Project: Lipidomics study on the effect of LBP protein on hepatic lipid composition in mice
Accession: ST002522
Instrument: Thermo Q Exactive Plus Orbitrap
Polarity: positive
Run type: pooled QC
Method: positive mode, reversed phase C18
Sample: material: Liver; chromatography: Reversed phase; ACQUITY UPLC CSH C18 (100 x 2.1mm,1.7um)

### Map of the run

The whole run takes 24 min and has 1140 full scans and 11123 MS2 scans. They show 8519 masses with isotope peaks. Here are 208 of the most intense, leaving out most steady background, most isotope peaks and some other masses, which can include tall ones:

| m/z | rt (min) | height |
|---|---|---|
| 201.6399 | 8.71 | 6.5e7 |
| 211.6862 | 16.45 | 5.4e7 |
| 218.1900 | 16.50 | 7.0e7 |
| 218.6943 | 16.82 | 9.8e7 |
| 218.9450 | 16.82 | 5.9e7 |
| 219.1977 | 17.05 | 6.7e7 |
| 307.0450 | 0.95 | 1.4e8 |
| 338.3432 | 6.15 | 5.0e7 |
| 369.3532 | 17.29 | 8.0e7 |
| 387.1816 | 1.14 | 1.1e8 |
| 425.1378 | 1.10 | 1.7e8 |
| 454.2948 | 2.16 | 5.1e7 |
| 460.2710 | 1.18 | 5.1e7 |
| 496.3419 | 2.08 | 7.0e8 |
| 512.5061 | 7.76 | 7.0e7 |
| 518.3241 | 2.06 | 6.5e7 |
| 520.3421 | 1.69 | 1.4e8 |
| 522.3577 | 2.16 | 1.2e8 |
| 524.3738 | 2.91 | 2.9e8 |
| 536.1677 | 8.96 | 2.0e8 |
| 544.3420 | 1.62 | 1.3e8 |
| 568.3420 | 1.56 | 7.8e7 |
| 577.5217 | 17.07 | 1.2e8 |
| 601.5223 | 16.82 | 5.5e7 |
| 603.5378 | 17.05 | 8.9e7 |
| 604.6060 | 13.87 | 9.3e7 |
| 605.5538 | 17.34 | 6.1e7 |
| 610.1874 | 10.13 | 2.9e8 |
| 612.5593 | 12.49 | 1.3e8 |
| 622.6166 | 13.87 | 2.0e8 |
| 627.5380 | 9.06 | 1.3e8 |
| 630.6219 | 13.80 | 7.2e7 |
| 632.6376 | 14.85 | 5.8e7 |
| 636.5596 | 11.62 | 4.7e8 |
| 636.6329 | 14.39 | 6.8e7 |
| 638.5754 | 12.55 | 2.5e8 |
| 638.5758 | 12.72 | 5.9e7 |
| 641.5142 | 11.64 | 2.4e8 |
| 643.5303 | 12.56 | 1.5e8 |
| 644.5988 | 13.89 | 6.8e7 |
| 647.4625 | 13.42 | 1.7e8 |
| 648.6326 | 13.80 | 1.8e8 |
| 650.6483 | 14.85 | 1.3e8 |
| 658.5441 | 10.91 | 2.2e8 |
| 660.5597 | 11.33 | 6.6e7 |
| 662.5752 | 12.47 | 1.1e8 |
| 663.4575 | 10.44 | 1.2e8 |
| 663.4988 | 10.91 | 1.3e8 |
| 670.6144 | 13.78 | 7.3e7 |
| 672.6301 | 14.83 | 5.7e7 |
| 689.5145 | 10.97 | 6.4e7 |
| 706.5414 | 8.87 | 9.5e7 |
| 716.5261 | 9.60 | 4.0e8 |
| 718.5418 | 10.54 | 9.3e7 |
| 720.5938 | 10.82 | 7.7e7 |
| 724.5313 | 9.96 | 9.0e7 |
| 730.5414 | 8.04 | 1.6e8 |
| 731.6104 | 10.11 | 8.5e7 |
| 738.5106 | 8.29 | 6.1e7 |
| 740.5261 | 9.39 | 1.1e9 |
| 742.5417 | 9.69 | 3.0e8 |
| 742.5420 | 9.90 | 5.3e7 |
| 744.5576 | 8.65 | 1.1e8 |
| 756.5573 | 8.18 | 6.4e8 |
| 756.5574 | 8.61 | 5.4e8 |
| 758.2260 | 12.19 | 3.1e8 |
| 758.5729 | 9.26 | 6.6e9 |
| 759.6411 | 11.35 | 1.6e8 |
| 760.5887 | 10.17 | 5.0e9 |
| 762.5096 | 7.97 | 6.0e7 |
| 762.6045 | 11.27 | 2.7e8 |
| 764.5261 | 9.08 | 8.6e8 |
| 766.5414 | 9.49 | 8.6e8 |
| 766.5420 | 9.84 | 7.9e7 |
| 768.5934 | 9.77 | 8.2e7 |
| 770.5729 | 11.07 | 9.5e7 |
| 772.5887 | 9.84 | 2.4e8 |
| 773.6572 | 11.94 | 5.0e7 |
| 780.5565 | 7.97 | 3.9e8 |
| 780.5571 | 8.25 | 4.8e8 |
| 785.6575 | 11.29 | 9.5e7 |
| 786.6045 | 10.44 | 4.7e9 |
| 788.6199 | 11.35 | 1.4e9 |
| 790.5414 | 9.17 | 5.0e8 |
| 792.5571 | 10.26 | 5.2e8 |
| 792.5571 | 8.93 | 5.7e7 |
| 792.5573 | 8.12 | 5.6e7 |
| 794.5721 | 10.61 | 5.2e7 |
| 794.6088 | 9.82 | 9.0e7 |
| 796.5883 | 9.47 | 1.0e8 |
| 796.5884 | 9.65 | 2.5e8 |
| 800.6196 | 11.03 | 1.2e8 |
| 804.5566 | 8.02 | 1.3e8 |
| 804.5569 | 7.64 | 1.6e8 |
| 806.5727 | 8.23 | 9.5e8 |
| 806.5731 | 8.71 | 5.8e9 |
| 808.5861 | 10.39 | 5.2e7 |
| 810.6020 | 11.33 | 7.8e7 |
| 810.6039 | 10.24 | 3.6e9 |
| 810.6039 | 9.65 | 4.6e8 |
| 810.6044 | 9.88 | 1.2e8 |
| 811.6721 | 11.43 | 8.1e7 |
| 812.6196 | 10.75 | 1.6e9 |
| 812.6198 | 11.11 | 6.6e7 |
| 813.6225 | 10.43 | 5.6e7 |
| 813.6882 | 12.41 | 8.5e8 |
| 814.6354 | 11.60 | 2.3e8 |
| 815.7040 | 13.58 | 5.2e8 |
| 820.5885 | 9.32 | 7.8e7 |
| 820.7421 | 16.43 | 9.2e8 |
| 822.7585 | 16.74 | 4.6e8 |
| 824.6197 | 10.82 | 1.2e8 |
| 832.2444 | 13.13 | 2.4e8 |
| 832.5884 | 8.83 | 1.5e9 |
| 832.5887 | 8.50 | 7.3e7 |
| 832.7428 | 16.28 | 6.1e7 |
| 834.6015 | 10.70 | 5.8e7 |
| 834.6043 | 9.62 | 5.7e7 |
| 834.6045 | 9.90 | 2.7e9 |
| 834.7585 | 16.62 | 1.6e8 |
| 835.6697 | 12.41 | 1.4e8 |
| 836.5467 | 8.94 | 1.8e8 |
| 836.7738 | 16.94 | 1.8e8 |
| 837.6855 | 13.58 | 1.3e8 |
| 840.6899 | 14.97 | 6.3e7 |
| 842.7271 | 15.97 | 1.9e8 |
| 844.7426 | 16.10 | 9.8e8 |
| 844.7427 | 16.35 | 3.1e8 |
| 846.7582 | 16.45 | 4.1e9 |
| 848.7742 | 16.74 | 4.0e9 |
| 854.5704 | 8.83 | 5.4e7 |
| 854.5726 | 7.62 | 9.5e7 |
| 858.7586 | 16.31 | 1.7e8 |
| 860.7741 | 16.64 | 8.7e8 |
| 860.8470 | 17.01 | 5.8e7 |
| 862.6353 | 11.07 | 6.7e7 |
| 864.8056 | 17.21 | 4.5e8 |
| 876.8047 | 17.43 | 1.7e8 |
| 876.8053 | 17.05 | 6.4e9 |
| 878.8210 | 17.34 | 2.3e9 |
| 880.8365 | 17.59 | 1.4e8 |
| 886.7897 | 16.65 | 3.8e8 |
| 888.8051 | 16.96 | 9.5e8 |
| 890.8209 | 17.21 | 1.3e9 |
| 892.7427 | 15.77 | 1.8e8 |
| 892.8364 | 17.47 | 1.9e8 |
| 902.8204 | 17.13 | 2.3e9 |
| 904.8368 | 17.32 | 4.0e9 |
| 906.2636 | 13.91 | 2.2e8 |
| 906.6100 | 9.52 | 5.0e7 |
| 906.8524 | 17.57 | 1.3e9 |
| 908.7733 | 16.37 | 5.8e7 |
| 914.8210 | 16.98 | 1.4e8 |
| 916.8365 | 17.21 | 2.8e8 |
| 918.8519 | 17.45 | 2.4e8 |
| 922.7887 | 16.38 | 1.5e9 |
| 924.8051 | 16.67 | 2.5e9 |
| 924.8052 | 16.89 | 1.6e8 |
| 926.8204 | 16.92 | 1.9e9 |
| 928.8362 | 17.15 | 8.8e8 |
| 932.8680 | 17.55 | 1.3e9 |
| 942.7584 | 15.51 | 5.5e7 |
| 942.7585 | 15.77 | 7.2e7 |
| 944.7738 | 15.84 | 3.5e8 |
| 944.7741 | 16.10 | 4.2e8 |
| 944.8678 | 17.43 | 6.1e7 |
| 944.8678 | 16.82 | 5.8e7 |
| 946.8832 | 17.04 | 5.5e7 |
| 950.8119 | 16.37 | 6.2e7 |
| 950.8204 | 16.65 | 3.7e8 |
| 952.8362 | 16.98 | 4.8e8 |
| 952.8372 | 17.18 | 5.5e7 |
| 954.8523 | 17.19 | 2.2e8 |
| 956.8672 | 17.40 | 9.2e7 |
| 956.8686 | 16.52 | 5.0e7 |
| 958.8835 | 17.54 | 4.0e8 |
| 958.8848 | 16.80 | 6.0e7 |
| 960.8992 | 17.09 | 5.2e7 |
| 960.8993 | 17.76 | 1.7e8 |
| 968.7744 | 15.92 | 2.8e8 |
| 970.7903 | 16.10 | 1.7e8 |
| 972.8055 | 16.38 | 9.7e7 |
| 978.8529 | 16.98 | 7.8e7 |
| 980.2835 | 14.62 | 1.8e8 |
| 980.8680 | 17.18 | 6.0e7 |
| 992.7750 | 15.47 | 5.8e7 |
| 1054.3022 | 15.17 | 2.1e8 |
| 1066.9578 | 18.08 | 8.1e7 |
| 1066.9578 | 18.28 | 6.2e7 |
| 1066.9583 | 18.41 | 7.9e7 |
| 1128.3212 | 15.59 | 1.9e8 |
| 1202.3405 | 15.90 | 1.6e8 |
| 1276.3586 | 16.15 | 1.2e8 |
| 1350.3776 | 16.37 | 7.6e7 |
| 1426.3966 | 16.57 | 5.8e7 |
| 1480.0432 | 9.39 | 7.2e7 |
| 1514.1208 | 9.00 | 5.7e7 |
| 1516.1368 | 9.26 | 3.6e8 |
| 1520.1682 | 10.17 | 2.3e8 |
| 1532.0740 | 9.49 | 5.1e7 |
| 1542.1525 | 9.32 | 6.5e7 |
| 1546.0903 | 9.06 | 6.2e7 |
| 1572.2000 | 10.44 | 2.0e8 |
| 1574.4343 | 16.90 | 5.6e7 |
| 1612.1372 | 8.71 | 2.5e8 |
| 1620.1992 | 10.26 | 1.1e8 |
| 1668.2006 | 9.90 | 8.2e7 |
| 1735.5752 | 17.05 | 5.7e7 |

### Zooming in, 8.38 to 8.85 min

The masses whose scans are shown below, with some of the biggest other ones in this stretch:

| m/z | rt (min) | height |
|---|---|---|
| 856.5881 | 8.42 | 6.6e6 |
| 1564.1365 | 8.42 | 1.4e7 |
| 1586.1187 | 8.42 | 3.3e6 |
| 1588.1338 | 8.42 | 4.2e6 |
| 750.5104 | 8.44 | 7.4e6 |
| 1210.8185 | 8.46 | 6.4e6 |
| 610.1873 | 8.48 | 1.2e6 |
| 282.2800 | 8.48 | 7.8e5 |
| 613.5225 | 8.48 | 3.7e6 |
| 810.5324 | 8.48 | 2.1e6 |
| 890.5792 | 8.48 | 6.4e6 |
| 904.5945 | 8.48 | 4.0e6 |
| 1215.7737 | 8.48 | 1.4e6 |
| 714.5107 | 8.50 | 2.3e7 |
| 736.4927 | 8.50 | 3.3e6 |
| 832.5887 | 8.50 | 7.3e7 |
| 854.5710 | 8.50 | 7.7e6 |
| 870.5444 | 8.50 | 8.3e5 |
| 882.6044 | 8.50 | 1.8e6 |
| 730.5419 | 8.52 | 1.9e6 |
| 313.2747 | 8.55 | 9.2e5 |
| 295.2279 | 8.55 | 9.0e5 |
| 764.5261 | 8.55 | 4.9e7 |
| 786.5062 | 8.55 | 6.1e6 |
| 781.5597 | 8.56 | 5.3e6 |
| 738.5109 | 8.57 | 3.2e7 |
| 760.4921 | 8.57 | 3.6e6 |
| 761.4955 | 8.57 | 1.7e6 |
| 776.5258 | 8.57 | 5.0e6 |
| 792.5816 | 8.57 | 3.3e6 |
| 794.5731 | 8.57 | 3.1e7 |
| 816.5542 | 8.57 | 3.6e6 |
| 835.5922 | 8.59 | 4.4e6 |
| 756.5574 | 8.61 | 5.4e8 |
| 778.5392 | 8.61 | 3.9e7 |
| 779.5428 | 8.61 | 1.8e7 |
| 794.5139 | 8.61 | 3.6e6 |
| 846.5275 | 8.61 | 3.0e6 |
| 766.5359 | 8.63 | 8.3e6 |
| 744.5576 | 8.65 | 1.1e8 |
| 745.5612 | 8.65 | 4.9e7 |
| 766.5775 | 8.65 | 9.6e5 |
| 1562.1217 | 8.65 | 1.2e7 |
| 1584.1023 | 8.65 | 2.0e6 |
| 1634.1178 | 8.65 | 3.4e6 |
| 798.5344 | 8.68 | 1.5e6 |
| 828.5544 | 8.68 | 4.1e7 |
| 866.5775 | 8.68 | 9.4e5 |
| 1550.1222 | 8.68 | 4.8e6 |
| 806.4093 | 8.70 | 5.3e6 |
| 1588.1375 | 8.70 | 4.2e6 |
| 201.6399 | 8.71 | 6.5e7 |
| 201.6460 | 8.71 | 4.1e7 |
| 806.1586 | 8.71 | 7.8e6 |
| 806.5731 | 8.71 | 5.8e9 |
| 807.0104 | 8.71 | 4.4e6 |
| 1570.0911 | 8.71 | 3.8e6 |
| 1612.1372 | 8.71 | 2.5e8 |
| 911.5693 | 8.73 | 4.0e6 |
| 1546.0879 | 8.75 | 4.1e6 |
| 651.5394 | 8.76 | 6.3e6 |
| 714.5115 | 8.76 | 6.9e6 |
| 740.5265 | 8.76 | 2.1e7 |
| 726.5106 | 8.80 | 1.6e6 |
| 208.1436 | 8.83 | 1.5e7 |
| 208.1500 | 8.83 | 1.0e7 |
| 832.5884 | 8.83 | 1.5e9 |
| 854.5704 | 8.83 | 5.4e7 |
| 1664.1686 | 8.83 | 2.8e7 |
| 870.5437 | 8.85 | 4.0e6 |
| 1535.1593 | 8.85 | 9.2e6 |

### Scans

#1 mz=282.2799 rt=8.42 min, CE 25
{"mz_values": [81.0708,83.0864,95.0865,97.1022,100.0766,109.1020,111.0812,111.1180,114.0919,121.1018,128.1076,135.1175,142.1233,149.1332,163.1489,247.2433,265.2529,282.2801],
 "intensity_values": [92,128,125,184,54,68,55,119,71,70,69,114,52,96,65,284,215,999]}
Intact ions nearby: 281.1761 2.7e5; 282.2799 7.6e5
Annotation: A weak lead: FA 18:1 amide, C18H35NO, [M+H]+. (p = 0.63).
Fragment ions:
81.0708: C6H9+
83.0864: C6H11+ (C12H25NO lost)
95.0865: C7H11+ (C11H25NO lost)
97.1022: C7H13+ (C11H23NO lost)
100.0766: C5H10NO+ (C13H26 lost)
109.1020: C8H13+ (C10H23NO lost)
111.0812: C7H11O+ (C11H25N lost)
111.1180: C8H15+ (C10H21NO lost)
114.0919: C6H12NO+ (C12H24 lost)
121.1018: C9H13+
128.1076: C7H14NO+ (C11H22 lost)
135.1175: C10H15+
142.1233: C8H16NO+ (C10H20 lost)
149.1332: C11H17+
247.2433: C18H31+ (H2O + NH3 lost)
282.2801: precursor

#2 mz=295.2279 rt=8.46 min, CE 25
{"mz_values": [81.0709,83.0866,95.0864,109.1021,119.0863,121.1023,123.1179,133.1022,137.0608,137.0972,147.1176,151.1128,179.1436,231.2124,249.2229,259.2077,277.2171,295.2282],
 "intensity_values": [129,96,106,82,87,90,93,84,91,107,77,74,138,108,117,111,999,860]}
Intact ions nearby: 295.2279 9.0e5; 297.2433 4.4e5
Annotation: Ion C18H31O3+, likely [M+H]+ of C18H30O3; structure open.

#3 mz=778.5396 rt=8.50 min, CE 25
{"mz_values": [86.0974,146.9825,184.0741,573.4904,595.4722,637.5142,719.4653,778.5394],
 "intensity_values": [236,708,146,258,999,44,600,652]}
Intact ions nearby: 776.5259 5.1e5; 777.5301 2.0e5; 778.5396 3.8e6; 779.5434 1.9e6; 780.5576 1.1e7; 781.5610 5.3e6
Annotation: Ion formula probably C42H78NNaO8P+. (p = 0.51).
Fragment ions:
86.0974: C5H12N+
146.9825: C2H5NaO4P+
719.4653: C39H69NaO8P+ (C3H9N lost)
778.5394: precursor

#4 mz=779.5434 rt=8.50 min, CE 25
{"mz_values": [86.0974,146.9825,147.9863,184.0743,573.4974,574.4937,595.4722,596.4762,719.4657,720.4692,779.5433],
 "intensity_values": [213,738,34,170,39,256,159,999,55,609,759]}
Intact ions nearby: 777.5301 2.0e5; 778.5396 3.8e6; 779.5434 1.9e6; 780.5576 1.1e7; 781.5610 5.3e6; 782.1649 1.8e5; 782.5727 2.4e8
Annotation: Ion formula probably C44H77NO8P+. (p = 0.83) Class: Glycerophospholipids. What was isolated is the M+1 isotope of that ion.

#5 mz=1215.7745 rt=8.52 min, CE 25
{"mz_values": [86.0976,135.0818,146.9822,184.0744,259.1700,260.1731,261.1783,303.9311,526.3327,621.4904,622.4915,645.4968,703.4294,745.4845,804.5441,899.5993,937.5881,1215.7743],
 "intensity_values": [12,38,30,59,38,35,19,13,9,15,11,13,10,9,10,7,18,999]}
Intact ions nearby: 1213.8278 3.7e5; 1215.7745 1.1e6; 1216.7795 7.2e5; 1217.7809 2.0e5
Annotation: Low-mass fragments fit 135.0818 C9H11O+, 86.0976 C5H12N+.

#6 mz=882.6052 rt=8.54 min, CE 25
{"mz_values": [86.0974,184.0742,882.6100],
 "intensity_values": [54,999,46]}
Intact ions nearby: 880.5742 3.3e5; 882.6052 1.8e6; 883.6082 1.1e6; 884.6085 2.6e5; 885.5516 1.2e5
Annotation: Probably PC 44:10, C52H84NO8P, as [M+H]+. (p = 0.89).
Fragment ions:
86.0974: C5H12N+
184.0742: C5H15NO4P+
882.6100: precursor

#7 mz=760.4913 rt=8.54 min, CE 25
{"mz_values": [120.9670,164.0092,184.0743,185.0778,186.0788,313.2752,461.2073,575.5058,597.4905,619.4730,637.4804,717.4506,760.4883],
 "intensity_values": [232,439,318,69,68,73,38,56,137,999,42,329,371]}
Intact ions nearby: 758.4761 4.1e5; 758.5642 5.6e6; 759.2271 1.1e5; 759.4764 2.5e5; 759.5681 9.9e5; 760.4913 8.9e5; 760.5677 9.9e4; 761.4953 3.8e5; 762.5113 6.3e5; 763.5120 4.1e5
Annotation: The ion is C41H72NNaO8P+.

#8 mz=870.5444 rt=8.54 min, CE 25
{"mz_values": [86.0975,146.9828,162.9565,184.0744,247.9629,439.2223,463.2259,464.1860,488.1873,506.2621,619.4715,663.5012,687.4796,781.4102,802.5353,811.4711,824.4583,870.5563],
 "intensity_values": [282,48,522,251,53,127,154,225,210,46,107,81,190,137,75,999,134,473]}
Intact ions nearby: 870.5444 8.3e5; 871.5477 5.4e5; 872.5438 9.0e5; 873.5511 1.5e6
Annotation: Probably PC 40:7, C48H82NO8P, as [M+K]+. This ion alone may not settle the call. (p = 0.87).
Fragment ions:
86.0975: C5H12N+
162.9565: C2H5KO4P+
463.2259: C20H41KO7P+
811.4711: C45H73KO8P+ (C3H9N lost)
870.5563: precursor

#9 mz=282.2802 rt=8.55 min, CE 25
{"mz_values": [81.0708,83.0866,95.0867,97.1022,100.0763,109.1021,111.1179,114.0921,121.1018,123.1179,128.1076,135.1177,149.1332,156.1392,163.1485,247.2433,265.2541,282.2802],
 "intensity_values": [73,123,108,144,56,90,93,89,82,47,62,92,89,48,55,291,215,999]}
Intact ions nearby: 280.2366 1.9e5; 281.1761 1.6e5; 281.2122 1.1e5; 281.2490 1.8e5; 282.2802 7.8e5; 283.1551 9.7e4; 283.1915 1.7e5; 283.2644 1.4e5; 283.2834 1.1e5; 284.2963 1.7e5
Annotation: A weak lead: FA 18:1 amide, C18H35NO, [M+H]+. (p = 0.63).
Fragment ions:
81.0708: C6H9+
83.0866: C6H11+ (C12H25NO lost)
95.0867: C7H11+ (C11H25NO lost)
97.1022: C7H13+ (C11H23NO lost)
100.0763: C5H10NO+ (C13H26 lost)
109.1021: C8H13+ (C10H23NO lost)
111.1179: C8H15+ (C10H21NO lost)
114.0921: C6H12NO+ (C12H24 lost)
121.1018: C9H13+
123.1179: C9H15+ (C9H21NO lost)
128.1076: C7H14NO+ (C11H22 lost)
135.1177: C10H15+
149.1332: C11H17+
156.1392: C9H18NO+ (C9H18 lost)
247.2433: C18H31+ (H2O + NH3 lost)
265.2541: C18H33O+ (NH3 lost)
282.2802: precursor

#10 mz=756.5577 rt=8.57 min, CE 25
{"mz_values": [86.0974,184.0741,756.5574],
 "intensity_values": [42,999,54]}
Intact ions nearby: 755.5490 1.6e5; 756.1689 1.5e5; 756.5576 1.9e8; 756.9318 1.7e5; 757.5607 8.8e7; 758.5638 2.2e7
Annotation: Comes out with scan 3, and together they fit one molecule, C42H78NO8P, as [M+Na]+ there and [M+H]+ here. So this ion is probably C42H79NO8P+.
Fragment ions:
86.0974: C5H12N+
184.0741: C5H15NO4P+
756.5574: precursor

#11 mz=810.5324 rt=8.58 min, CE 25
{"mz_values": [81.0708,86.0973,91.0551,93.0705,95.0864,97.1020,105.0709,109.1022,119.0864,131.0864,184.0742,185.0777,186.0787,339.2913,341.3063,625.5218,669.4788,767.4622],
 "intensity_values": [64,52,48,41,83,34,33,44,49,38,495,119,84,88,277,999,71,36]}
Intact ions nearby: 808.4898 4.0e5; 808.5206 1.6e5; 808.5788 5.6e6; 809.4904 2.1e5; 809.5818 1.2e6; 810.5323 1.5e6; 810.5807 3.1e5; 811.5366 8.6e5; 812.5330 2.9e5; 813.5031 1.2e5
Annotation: The ion is C44H77NO10P+.

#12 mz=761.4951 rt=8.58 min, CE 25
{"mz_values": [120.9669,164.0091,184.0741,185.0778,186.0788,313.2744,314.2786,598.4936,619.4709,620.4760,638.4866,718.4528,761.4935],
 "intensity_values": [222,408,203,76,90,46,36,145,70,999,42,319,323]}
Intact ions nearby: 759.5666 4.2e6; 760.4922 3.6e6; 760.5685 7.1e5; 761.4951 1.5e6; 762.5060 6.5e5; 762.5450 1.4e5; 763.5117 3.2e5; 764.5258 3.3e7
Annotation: The ion is C41H72NNaO8P+. What was isolated is the M+1 isotope of that ion. (p = 0.97)

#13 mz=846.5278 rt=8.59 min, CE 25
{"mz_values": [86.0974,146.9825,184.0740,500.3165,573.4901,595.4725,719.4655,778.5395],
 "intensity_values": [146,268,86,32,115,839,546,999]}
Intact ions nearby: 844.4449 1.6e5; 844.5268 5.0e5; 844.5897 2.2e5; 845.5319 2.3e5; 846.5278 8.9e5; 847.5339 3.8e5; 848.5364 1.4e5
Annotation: Ion formula probably C45H78NNaO10P+. This ion alone may not settle the call. (p = 0.59).
Fragment ions:
86.0974: C5H12N+
146.9825: C2H5NaO4P+
573.4901: C35H66NaO4+

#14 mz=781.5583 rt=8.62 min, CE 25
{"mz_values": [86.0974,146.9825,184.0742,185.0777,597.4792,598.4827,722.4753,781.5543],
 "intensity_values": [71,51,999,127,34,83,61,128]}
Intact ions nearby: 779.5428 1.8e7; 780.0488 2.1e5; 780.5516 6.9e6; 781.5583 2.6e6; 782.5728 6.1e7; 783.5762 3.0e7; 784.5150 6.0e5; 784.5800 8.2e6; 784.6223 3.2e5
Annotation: Probably PC 36:5, C44H78NO8P, as [M+H]+. What was isolated is the M+1 isotope of that ion. (p = 0.89)

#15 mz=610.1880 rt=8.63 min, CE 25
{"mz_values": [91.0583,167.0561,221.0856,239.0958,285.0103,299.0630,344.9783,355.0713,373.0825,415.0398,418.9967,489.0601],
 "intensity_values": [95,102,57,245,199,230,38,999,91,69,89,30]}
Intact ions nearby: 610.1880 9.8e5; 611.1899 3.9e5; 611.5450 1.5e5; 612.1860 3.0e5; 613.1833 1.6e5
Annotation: Reads as siloxane background ion. (p = 0.95)

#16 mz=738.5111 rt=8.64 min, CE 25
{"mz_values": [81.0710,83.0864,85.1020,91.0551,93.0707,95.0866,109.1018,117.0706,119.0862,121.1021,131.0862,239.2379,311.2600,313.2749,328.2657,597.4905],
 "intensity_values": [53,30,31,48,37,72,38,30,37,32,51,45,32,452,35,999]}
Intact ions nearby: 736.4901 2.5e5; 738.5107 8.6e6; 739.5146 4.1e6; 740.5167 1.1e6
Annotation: phosphatidylethanolamine; PE 36:5; C41H72NO8P; [M+H]+. Only the total of carbons and double bonds is known.
Fragment ions:
81.0710: C6H9+
91.0551: C7H7+
95.0866: C7H11+
131.0862: C10H11+

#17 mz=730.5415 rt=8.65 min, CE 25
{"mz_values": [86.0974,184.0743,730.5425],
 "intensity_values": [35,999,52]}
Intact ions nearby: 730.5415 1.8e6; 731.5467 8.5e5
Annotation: Ion C40H77NO8P+, likely [M+H]+ of C40H76NO8P; structure open. (p = 0.81).
Fragment ions:
184.0743: C5H15NO4P+
730.5425: precursor

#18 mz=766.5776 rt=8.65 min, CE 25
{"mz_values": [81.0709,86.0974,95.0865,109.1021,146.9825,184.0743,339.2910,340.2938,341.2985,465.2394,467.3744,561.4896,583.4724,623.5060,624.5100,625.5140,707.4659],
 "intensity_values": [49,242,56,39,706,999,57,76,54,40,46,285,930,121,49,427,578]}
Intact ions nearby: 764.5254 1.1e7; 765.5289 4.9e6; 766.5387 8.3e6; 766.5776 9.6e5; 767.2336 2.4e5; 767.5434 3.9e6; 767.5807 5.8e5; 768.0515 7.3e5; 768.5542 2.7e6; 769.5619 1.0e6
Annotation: The ion is C44H81NO7P+. (p = 0.97).
Fragment ions:
81.0709: C6H9+
86.0974: C5H12N+
95.0865: C7H11+
184.0743: C5H15NO4P+
339.2910: C21H39O3+
583.4724: C31H68O7P+ (C13H13N lost)
623.5060: C34H72O7P+ (C10H9N lost)

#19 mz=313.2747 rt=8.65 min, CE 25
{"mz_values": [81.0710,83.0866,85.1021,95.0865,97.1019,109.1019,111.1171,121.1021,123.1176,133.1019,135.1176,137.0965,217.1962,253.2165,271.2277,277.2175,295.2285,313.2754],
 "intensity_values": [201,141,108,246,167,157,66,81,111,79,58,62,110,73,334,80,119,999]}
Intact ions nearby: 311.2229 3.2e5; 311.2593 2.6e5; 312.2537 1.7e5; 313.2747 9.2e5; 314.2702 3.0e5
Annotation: The ion is C19H37O3+. (p = 0.99).
Fragment ions:
81.0710: C6H9+
83.0866: C6H11+
85.1021: C6H13+
95.0865: C7H11+
97.1019: C7H13+
109.1019: C8H13+
111.1171: C8H15+
121.1021: C9H13+
123.1176: C9H15+ (C10H22O3 lost)
133.1019: C10H13+
135.1176: C10H15+
137.0965: C9H13O+
217.1962: C16H25+
313.2754: precursor

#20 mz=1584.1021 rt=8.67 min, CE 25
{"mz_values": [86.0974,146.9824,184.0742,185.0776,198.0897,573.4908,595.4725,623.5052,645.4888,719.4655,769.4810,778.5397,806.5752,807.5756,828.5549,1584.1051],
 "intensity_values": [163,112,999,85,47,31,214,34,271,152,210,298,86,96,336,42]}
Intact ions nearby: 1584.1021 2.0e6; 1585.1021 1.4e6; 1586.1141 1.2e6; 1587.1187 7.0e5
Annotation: Ion formula probably C90H157N2O16P2+. This ion alone may not settle the call. Much of the strong signal is not assigned to this ion.

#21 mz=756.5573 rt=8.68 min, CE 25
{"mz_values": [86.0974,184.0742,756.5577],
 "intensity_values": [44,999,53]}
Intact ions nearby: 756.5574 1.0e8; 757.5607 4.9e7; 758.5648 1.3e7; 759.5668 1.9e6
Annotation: Appears at about the same time as scan 3, and together they fit one molecule, C42H78NO8P, as [M+Na]+ there and [M+H]+ here. So this ion is probably C42H79NO8P+.
Fragment ions:
86.0974: C5H12N+
184.0742: C5H15NO4P+
756.5577: precursor

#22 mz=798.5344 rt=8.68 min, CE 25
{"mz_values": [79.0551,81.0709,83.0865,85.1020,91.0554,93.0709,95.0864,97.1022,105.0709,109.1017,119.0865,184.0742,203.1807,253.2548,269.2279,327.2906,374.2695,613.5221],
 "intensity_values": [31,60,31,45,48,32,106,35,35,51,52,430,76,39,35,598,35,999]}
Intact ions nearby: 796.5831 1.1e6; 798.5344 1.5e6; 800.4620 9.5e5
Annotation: phosphatidylserine; PS 37:4; C43H76NO10P; [M+H]+. Only the total of carbons and double bonds is known.
Fragment ions:
81.0709: C6H9+
85.1020: C6H13+
91.0554: C7H7+
95.0864: C7H11+
109.1017: C8H13+
119.0865: C9H11+
203.1807: C15H23+
613.5221: C40H69O4+ (C3H8NO6P lost)

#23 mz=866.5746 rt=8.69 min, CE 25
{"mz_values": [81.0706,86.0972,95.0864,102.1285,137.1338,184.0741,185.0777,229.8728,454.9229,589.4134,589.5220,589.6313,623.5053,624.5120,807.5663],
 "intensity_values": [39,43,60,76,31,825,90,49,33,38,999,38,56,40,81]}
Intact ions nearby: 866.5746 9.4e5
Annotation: Level 4: C51H81NO8P+.
Fragment ions:
86.0972: C5H12N+
95.0864: C7H11+
102.1285: C6H16N+
184.0741: C5H15NO4P+
589.5220: C38H69O4+
623.5053: C34H72O7P+

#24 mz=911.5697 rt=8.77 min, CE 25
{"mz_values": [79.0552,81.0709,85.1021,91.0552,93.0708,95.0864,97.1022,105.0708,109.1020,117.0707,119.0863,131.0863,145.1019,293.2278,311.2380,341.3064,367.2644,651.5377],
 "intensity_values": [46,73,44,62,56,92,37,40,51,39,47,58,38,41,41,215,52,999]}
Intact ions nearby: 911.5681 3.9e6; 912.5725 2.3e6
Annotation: Lipid PI 40:6 (C49H83O13P, [M+H]+); chains and positions are not fixed. (p = 0.95).
Fragment ions:
79.0552: C6H7+
81.0709: C6H9+
85.1021: C6H13+
91.0552: C7H7+
93.0708: C7H9+
95.0864: C7H11+
105.0708: C8H9+
109.1020: C8H13+
119.0863: C9H11+
131.0863: C10H11+
311.2380: C15H36O4P+
367.2644: C18H40O5P+

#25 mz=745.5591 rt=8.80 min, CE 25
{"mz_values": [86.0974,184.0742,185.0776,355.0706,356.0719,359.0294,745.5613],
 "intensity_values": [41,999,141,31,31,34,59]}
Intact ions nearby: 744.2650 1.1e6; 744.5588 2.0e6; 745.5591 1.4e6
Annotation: Ion formula probably C41H79NO8P+.

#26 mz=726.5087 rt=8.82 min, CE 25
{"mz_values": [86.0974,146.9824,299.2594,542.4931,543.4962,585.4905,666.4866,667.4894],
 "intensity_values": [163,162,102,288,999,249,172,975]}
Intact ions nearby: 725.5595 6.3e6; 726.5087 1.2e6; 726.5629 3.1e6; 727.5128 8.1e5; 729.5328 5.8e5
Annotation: Ion C40H73NO8P+, likely [M+H]+ of C40H72NO8P; structure open. (p = 0.97).
Fragment ions:
86.0974: C5H12N+
299.2594: C18H35O3+
543.4962: C33H68O3P+ (C7H5NO5 lost)
585.4905: C38H65O4+ (C2H8NO4P lost)

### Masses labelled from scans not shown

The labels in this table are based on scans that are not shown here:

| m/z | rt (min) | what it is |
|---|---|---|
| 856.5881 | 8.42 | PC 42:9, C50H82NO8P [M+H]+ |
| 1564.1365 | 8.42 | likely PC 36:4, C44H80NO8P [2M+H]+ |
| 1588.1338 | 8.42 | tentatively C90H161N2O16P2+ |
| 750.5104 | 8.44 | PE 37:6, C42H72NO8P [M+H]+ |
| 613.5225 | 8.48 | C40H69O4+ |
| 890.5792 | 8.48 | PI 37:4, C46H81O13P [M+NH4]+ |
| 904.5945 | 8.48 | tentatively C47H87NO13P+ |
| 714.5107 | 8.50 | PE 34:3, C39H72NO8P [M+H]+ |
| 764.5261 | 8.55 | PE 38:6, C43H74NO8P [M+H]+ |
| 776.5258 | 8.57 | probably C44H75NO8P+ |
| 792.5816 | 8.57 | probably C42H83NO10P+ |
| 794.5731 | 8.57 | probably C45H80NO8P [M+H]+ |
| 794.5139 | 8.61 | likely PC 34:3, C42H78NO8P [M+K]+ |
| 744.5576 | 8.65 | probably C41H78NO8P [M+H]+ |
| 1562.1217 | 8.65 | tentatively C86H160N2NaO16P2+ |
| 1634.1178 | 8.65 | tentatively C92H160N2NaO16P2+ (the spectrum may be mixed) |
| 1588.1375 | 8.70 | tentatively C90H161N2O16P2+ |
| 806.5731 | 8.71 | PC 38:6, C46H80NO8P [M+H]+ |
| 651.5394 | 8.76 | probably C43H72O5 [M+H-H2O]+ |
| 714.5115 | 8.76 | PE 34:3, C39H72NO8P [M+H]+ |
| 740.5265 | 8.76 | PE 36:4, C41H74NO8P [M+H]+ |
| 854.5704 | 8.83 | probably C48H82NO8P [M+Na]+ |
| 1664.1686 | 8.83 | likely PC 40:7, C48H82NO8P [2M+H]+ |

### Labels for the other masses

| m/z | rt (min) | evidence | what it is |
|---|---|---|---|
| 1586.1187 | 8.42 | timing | probably [2M+Na]+ of the molecule that gives 1564.1365 (likely PC 36:4) |
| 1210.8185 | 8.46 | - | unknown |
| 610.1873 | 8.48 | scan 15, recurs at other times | probably a siloxane background ion (perhaps background, or a peak's tail) |
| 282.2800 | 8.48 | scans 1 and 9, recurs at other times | tentatively FA 18:1 amide, C18H35NO [M+H]+, usually a lab contaminant (perhaps background, or a peak's tail) |
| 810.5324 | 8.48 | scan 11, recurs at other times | probably C44H77NO10P+ (perhaps background, or a peak's tail) |
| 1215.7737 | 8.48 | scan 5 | unknown |
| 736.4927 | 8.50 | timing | probably [M+Na]+ of the molecule that gives 714.5107 (PE 34:3) |
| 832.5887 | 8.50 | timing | probably [M+H]+ of the molecule that gives 870.5444 (likely PC 40:7) |
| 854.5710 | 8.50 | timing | probably [M+Na]+ of the molecule that gives 870.5444 (likely PC 40:7) |
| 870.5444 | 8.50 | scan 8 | likely PC 40:7, C48H82NO8P [M+K]+ |
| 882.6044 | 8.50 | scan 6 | likely PC 44:10, C52H84NO8P [M+H]+ |
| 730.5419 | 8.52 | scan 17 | probably C40H76NO8P [M+H]+ |
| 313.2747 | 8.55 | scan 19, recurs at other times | C19H37O3+ (perhaps background, or a peak's tail) |
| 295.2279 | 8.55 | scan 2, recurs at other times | probably C18H30O3 [M+H]+ (perhaps background, or a peak's tail) |
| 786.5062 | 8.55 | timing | probably [M+Na]+ of the molecule that gives 764.5261 (PE 38:6) |
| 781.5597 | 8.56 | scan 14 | perhaps an isotope peak of C44H79NO8P+ |
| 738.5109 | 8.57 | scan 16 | PE 36:5, C41H72NO8P [M+H]+ |
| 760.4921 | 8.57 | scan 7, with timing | probably [M+Na]+ of the molecule that gives 738.5109 (PE 36:5) |
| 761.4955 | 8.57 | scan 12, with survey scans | probably an isotope peak of 760.4921 |
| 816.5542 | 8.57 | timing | probably [M+Na]+ of the molecule that gives 794.5731 (C45H80NO8P) |
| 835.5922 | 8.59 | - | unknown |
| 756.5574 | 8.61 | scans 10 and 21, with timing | probably [M+H]+ of the molecule that gives 794.5139 (likely PC 34:3) |
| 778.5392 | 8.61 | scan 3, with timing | probably [M+Na]+ of the molecule that gives 794.5139 (likely PC 34:3) |
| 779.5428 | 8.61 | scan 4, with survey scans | probably an isotope peak of 778.5392 |
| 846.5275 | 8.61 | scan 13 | tentatively C45H78NNaO10P+ |
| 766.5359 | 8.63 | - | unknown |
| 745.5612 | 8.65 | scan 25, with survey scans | probably an isotope peak of 744.5576 |
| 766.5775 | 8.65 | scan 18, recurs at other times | C44H81NO7P+ (perhaps background, or a peak's tail) |
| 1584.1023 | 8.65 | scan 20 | tentatively C90H157N2O16P2+ (the spectrum may be mixed) |
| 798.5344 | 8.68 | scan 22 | PS 37:4, C43H76NO10P [M+H]+ |
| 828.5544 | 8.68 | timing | probably [M+Na]+ of the molecule that gives 806.5731 (PC 38:6) |
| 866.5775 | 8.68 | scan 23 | C51H81NO8P+ |
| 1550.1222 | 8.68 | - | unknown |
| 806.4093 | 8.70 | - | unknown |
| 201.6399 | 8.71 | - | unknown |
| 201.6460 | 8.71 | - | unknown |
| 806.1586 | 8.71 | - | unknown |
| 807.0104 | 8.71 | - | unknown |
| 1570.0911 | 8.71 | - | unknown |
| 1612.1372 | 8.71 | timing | probably [2M+H]+ of the molecule that gives 806.5731 (PC 38:6) |
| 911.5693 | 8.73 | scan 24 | PI 40:6, C49H83O13P [M+H]+ |
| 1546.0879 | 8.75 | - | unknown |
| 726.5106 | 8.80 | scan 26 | probably C40H72NO8P [M+H]+ |
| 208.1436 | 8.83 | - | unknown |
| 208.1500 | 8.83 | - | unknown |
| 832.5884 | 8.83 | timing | probably [M+H]+ of the molecule that gives 1664.1686 (likely PC 40:7) |
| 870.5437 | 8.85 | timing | probably [M+K]+ of the molecule that gives 854.5704 (C48H82NO8P) |
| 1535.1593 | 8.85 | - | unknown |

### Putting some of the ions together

- At 8.42 min, 2 masses probably come from one molecule, likely PC 36:4 (C44H80NO8P): 1564.1365 [2M+H]+ and 1586.1187 [2M+Na]+.
- At 8.50 min, 3 masses probably come from one molecule, likely PC 40:7 (C48H82NO8P): 870.5444 [M+K]+, 832.5887 [M+H]+ and 854.5710 [M+Na]+.
- At 8.50 min, 2 masses probably come from one molecule, PE 34:3 (C39H72NO8P): 714.5107 [M+H]+ and 736.4927 [M+Na]+.
- At 8.55 min, 2 masses probably come from one molecule, PE 38:6 (C43H74NO8P): 764.5261 [M+H]+ and 786.5062 [M+Na]+.
- At 8.57 min, 2 masses probably come from one molecule, PE 36:5 (C41H72NO8P): 738.5109 [M+H]+ and 760.4921 [M+Na]+.
- At 8.57 min, 2 masses probably come from one molecule, C45H80NO8P: 794.5731 [M+H]+ and 816.5542 [M+Na]+.
- At 8.61 min, 3 masses probably come from one molecule, likely PC 34:3 (C42H78NO8P): 794.5139 [M+K]+, 756.5574 [M+H]+ and 778.5392 [M+Na]+.
- At 8.71 min, 3 masses probably come from one molecule, PC 38:6 (C46H80NO8P): 806.5731 [M+H]+, 828.5544 [M+Na]+ and 1612.1372 [2M+H]+.
- At 8.83 min, 2 masses probably come from one molecule, likely PC 40:7 (C48H82NO8P): 1664.1686 [2M+H]+ and 832.5884 [M+H]+.
- At 8.83 min, 2 masses probably come from one molecule, C48H82NO8P: 854.5704 [M+Na]+ and 870.5437 [M+K]+.